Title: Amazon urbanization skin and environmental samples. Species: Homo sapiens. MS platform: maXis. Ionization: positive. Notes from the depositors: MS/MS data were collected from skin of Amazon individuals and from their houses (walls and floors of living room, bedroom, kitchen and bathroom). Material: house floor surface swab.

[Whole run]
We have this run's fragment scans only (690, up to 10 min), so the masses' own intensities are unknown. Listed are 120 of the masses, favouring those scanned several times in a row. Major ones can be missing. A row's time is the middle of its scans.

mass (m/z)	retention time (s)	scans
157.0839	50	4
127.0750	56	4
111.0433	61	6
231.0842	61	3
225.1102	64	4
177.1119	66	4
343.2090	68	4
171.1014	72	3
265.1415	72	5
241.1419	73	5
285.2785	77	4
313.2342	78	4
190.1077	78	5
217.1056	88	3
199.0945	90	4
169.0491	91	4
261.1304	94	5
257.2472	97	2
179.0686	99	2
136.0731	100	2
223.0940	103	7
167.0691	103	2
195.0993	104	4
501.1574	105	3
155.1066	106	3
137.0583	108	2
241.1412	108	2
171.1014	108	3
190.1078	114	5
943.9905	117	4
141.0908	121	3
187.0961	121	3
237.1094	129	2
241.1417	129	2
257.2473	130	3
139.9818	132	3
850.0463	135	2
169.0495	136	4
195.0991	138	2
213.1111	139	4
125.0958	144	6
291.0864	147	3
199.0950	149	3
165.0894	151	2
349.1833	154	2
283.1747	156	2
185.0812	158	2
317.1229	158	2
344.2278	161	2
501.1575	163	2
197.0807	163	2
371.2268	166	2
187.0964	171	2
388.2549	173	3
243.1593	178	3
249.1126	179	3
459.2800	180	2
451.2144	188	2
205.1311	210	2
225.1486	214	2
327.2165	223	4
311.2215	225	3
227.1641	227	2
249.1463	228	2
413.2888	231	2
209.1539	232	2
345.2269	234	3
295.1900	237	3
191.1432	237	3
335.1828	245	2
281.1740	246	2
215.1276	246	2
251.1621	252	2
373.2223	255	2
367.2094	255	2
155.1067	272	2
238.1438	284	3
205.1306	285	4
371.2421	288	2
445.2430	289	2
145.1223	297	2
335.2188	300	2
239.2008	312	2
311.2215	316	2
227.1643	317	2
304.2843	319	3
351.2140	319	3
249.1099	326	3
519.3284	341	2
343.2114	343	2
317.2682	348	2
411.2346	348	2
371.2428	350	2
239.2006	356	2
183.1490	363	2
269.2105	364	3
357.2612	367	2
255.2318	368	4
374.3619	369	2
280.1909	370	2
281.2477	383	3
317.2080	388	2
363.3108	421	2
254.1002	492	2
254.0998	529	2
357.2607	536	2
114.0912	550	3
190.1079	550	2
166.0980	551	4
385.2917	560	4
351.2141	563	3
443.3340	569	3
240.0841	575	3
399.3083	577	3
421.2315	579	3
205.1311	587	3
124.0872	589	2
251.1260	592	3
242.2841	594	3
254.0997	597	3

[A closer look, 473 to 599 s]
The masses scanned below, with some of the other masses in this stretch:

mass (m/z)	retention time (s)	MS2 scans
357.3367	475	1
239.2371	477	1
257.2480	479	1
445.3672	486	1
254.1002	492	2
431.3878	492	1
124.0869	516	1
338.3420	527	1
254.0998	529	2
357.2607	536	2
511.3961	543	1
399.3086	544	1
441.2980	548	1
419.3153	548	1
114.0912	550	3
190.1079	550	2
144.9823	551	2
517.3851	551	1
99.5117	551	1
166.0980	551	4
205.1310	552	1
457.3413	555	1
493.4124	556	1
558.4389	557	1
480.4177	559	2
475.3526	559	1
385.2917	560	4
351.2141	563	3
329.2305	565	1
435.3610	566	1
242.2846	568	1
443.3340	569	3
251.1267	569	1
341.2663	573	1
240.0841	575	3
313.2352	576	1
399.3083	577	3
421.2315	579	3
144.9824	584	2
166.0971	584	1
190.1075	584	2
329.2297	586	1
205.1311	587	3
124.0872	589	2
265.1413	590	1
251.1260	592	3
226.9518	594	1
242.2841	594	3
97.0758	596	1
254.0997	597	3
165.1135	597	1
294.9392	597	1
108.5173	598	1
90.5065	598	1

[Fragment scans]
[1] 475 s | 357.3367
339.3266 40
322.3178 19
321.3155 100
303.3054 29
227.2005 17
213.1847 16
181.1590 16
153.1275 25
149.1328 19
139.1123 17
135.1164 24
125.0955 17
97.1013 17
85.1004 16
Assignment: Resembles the [M+H]+ spectrum of FA 22:1 (m/z 339.3258); the precursor differs by +H2O. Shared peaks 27, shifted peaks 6. That gives C22H45O3+. The formula is firmer than the structure.
Fragment ions:
339.3266 C22H43O2+ loss of H2O
321.3155 C22H41O+ loss of 2 H2O
303.3054 C22H39+ loss of 3 H2O
227.2005 C14H27O2+ loss of C8H18O
213.1847 C13H25O2+ loss of C9H20O
181.1590 C12H21O+
153.1275 C10H17O+
149.1328 C11H17+
139.1123 C9H15O+
135.1164 C10H15+
125.0955 C8H13O+
97.1013 C7H13+
85.1004 C6H13+

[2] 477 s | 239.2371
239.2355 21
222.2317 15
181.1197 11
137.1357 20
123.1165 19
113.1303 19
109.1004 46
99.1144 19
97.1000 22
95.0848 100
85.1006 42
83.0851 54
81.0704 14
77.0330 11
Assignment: Composition C16H31O+; not identified further. Class: Fatty Acyls.
Fragment ions:
239.2355 C16H31O+ precursor
123.1165 C9H15+ loss of C7H16O
109.1004 C8H13+ loss of C8H18O
95.0848 C7H11+ loss of C9H20O
85.1006 C6H13+ loss of C10H18O
83.0851 C6H11+ loss of C10H20O
81.0704 C6H9+ loss of C10H22O

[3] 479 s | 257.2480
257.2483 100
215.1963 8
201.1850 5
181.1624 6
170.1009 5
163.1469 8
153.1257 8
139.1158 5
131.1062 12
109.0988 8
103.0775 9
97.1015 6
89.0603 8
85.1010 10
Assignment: Likely formula C16H32O2 ([M+H]+, ion C16H33O2+).

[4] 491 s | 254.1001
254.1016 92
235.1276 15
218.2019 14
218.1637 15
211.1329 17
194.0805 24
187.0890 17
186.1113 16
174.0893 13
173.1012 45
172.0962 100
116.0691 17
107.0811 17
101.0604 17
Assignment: Best ion formula, uncertain: C10H17NNaO5+.

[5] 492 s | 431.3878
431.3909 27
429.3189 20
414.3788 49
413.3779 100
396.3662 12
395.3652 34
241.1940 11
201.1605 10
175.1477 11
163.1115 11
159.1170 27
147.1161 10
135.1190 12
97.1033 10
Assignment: Composition C29H51O2+; not identified further.
Fragment ions:
431.3909 C29H51O2+ precursor
413.3779 C29H49O+ loss of H2O
395.3652 C29H47+ loss of 2 H2O
175.1477 C13H19+
163.1115 C11H15O+
159.1170 C12H15+
147.1161 C11H15+

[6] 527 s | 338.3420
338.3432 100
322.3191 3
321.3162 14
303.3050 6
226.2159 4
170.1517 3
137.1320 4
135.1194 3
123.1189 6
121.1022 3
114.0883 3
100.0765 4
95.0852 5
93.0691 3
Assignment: Likely formula C22H43NO ([M+H]+, ion C22H44NO+).
Fragment ions:
338.3432 C22H44NO+ precursor
321.3162 C22H41O+ loss of NH3
303.3050 C22H39+ loss of H2O + NH3
226.2159 C14H28NO+ loss of C8H16
137.1320 C10H17+
121.1022 C9H13+
100.0765 C5H10NO+
95.0852 C7H11+
93.0691 C7H9+

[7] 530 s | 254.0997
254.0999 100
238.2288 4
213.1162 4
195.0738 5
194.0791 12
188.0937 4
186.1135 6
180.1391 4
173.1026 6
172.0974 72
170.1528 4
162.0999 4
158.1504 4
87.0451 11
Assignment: Likely formula C10H17NO5 ([M+Na]+, ion C10H17NNaO5+). Class: Carboxylic acids and derivatives. This scan alone may not settle the call.
Structure candidates for C10H17NO5 [M+Na]+, most likely first:
2-[acetyl(2-acetyloxyethyl)amino]ethyl acetate, CC(=O)OCCN(CCOC(C)=O)C(C)=O, p=0.47
something else, p=0.53
Fragment ions:
254.0999 C10H17NNaO5+ precursor
194.0791 C8H13NNaO3+ loss of C2H4O2
186.1135 C9H16NO3+ loss of CHNaO2
172.0974 C8H14NO3+ loss of C2H3NaO2
87.0451 C4H7O2+ loss of C6H10NNaO3

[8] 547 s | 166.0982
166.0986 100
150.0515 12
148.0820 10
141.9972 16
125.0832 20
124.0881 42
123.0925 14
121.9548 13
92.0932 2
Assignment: Best ion formula, uncertain: C8H12N3O+. This scan alone may not settle the call.

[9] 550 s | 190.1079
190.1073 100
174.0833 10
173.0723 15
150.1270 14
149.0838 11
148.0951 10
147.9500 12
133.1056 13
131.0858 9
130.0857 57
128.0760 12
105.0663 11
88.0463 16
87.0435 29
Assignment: Best ion formula, uncertain: C8H16NO4+.

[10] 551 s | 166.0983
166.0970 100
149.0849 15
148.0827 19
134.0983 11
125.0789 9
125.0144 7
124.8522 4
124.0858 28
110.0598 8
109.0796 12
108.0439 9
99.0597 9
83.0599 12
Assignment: Best ion formula, uncertain: C8H12N3O+. This scan alone may not settle the call.

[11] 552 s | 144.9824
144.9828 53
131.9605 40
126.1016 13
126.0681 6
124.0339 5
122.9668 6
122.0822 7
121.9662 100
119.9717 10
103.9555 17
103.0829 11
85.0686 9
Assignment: Likely inorganic or metal-containing ion.

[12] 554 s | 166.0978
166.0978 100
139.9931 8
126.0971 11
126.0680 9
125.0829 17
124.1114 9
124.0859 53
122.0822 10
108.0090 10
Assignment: Likely formula C8H11N3O ([M+H]+, ion C8H12N3O+). This scan alone may not settle the call.
Structure candidates for C8H11N3O [M+H]+, most likely first:
N-(4,6-dimethylpyrimidin-2-yl)acetamide, CC(=O)Nc1nc(C)cc(C)n1, p=0.25
N-(2,4-diaminophenyl)acetamide, CC(=O)Nc1ccc(N)cc1N, p=0.04
something else, p=0.71
Fragment ions:
166.0978 C8H12N3O+ precursor
124.0859 C6H10N3+ loss of C2H2O

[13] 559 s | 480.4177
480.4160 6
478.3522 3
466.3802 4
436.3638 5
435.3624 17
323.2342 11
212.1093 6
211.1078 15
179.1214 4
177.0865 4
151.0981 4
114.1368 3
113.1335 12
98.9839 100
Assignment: Best ion formula, uncertain: C26H59NO4P+.
Fragment ions:
480.4160 C26H59NO4P+ precursor
435.3624 C24H52O4P+ loss of C2H7N
323.2342 C16H36O4P+ loss of C10H23N
113.1335 C8H17+
98.9839 H4O4P+

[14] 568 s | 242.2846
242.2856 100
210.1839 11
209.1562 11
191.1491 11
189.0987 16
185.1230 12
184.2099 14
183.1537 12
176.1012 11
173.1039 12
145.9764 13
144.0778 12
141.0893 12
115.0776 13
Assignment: Best ion formula, uncertain: C16H36N+.

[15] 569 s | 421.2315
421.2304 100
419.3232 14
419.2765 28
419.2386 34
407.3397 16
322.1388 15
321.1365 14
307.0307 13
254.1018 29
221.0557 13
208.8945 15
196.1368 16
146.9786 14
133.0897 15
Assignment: Best ion formula, uncertain: C18H39NaO7P+. Much of the strong signal is not assigned to this ion.

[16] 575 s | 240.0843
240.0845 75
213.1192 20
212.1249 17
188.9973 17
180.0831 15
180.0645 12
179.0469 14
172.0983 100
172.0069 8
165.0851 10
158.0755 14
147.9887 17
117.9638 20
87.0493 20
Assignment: Best ion formula, uncertain: C9H15NNaO5+. This ion alone may not settle the call.

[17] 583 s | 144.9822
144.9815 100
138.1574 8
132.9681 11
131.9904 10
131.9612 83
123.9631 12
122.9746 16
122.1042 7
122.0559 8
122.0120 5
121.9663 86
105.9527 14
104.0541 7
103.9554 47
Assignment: Likely inorganic or metal-containing ion.

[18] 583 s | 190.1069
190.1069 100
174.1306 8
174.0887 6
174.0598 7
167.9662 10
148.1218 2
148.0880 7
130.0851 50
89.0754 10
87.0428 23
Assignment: Best ion formula, uncertain: C8H16NO4+.

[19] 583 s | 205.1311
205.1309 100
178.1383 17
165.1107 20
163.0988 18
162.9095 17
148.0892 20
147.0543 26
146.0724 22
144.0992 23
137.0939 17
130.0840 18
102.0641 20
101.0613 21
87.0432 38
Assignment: No confident match or formula.

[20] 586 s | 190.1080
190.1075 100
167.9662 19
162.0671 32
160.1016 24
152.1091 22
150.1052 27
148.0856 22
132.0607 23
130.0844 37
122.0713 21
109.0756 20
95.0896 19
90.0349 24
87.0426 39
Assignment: Best ion formula, uncertain: C8H16NO4+. This scan alone may not settle the call. Much of the strong signal is not assigned to this ion.

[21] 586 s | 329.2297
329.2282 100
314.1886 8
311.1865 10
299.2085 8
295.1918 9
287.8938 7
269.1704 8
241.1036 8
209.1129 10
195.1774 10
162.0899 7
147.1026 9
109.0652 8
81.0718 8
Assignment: Low-mass fragments fit 109.0652 C7H9O+.

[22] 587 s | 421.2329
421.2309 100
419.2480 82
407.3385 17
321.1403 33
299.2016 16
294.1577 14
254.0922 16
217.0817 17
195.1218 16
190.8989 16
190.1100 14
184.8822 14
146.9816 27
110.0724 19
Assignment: Best ion formula, uncertain: C18H39NaO7P+.

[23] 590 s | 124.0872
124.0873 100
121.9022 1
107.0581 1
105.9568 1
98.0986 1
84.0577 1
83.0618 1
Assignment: Best ion formula, uncertain: C6H10N3+.

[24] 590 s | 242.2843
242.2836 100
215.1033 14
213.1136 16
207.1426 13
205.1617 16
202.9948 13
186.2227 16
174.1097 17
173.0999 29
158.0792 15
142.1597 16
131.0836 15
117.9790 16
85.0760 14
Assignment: Best ion formula, uncertain: C16H36N+. Much of the strong signal is not assigned to this ion.

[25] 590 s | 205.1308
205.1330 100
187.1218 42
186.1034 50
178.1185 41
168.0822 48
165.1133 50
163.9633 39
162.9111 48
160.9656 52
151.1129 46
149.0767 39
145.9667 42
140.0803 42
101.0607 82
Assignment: Low-mass fragments fit 151.1129 C10H15O+.

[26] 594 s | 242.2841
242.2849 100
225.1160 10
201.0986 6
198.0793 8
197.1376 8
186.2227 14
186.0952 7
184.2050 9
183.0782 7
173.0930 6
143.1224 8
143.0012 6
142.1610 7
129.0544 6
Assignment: Composition C16H36N+; not identified further.

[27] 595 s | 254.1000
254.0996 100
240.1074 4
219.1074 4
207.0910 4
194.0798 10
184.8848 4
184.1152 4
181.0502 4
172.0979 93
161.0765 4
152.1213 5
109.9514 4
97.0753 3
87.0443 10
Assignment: Best ion formula, uncertain: C10H17NNaO5+. Class: Carboxylic acids and derivatives.
Structure candidates for C10H17NO5 [M+Na]+, most likely first:
2-[acetyl(2-acetyloxyethyl)amino]ethyl acetate, CC(=O)OCCN(CCOC(C)=O)C(C)=O, p=0.38
something else, p=0.62
Fragment ions:
254.0996 C10H17NNaO5+ precursor
194.0798 C8H13NNaO3+ loss of C2H4O2
181.0502 C9H9O4+
172.0979 C8H14NO3+ loss of C2H3NaO2
87.0443 C4H7O2+ loss of C6H10NNaO3

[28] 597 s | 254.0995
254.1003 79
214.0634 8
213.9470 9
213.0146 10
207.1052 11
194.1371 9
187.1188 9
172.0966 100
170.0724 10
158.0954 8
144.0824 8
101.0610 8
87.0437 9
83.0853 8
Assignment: Likely formula C10H17NO5 ([M+Na]+, ion C10H17NNaO5+). Class: Carboxylic acids and derivatives. This scan alone may not settle the call.
Structure candidates for C10H17NO5 [M+Na]+, most likely first:
2-[acetyl(2-acetyloxyethyl)amino]ethyl acetate, CC(=O)OCCN(CCOC(C)=O)C(C)=O, p=0.34
(2-acetamido-3-acetyloxybutyl) acetate, CC(=O)NC(COC(C)=O)C(C)OC(C)=O, p=0.03
something else, p=0.63
Fragment ions:
254.1003 C10H17NNaO5+ precursor
172.0966 C8H14NO3+ loss of C2H3NaO2
87.0437 C4H7O2+ loss of C6H10NNaO3
83.0853 C6H11+ loss of C4H6NNaO5

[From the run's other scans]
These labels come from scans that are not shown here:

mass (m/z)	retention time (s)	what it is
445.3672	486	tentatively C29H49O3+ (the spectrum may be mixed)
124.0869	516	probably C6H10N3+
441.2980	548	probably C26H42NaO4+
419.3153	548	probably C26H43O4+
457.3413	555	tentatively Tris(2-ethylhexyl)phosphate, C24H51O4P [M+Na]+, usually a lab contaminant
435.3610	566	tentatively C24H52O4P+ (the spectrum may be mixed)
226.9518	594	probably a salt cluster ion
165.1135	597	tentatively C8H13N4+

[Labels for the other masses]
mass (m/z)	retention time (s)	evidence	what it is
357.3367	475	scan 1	C22H45O3+
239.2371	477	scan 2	C16H31O+
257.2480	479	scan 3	probably C16H32O2 [M+H]+
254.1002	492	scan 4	tentatively C10H17NNaO5+
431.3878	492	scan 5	C29H51O2+
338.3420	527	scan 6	probably C22H43NO [M+H]+
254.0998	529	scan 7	probably C10H17NO5 [M+Na]+
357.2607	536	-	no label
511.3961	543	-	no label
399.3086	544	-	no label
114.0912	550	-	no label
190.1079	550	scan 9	tentatively C8H16NO4+
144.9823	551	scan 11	probably an inorganic or metal-containing ion
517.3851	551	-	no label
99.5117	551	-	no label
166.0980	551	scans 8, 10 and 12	probably C8H11N3O [M+H]+
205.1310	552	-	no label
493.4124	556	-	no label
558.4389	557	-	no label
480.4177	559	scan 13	tentatively C26H59NO4P+
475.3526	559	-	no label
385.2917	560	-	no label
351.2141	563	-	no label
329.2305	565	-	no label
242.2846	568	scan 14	tentatively C16H36N+
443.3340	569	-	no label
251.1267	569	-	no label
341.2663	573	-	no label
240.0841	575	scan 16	tentatively C9H15NNaO5+
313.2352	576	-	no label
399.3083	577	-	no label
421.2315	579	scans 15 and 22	tentatively C18H39NaO7P+ (the spectrum may be mixed)
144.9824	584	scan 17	probably an inorganic or metal-containing ion
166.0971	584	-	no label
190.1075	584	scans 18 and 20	tentatively C8H16NO4+
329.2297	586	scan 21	no label
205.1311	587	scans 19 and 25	no label
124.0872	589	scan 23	tentatively C6H10N3+
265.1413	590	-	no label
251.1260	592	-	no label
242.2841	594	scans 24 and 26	tentatively C16H36N+ (the spectrum may be mixed)
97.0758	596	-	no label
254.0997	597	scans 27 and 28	probably C10H17NO5 [M+Na]+
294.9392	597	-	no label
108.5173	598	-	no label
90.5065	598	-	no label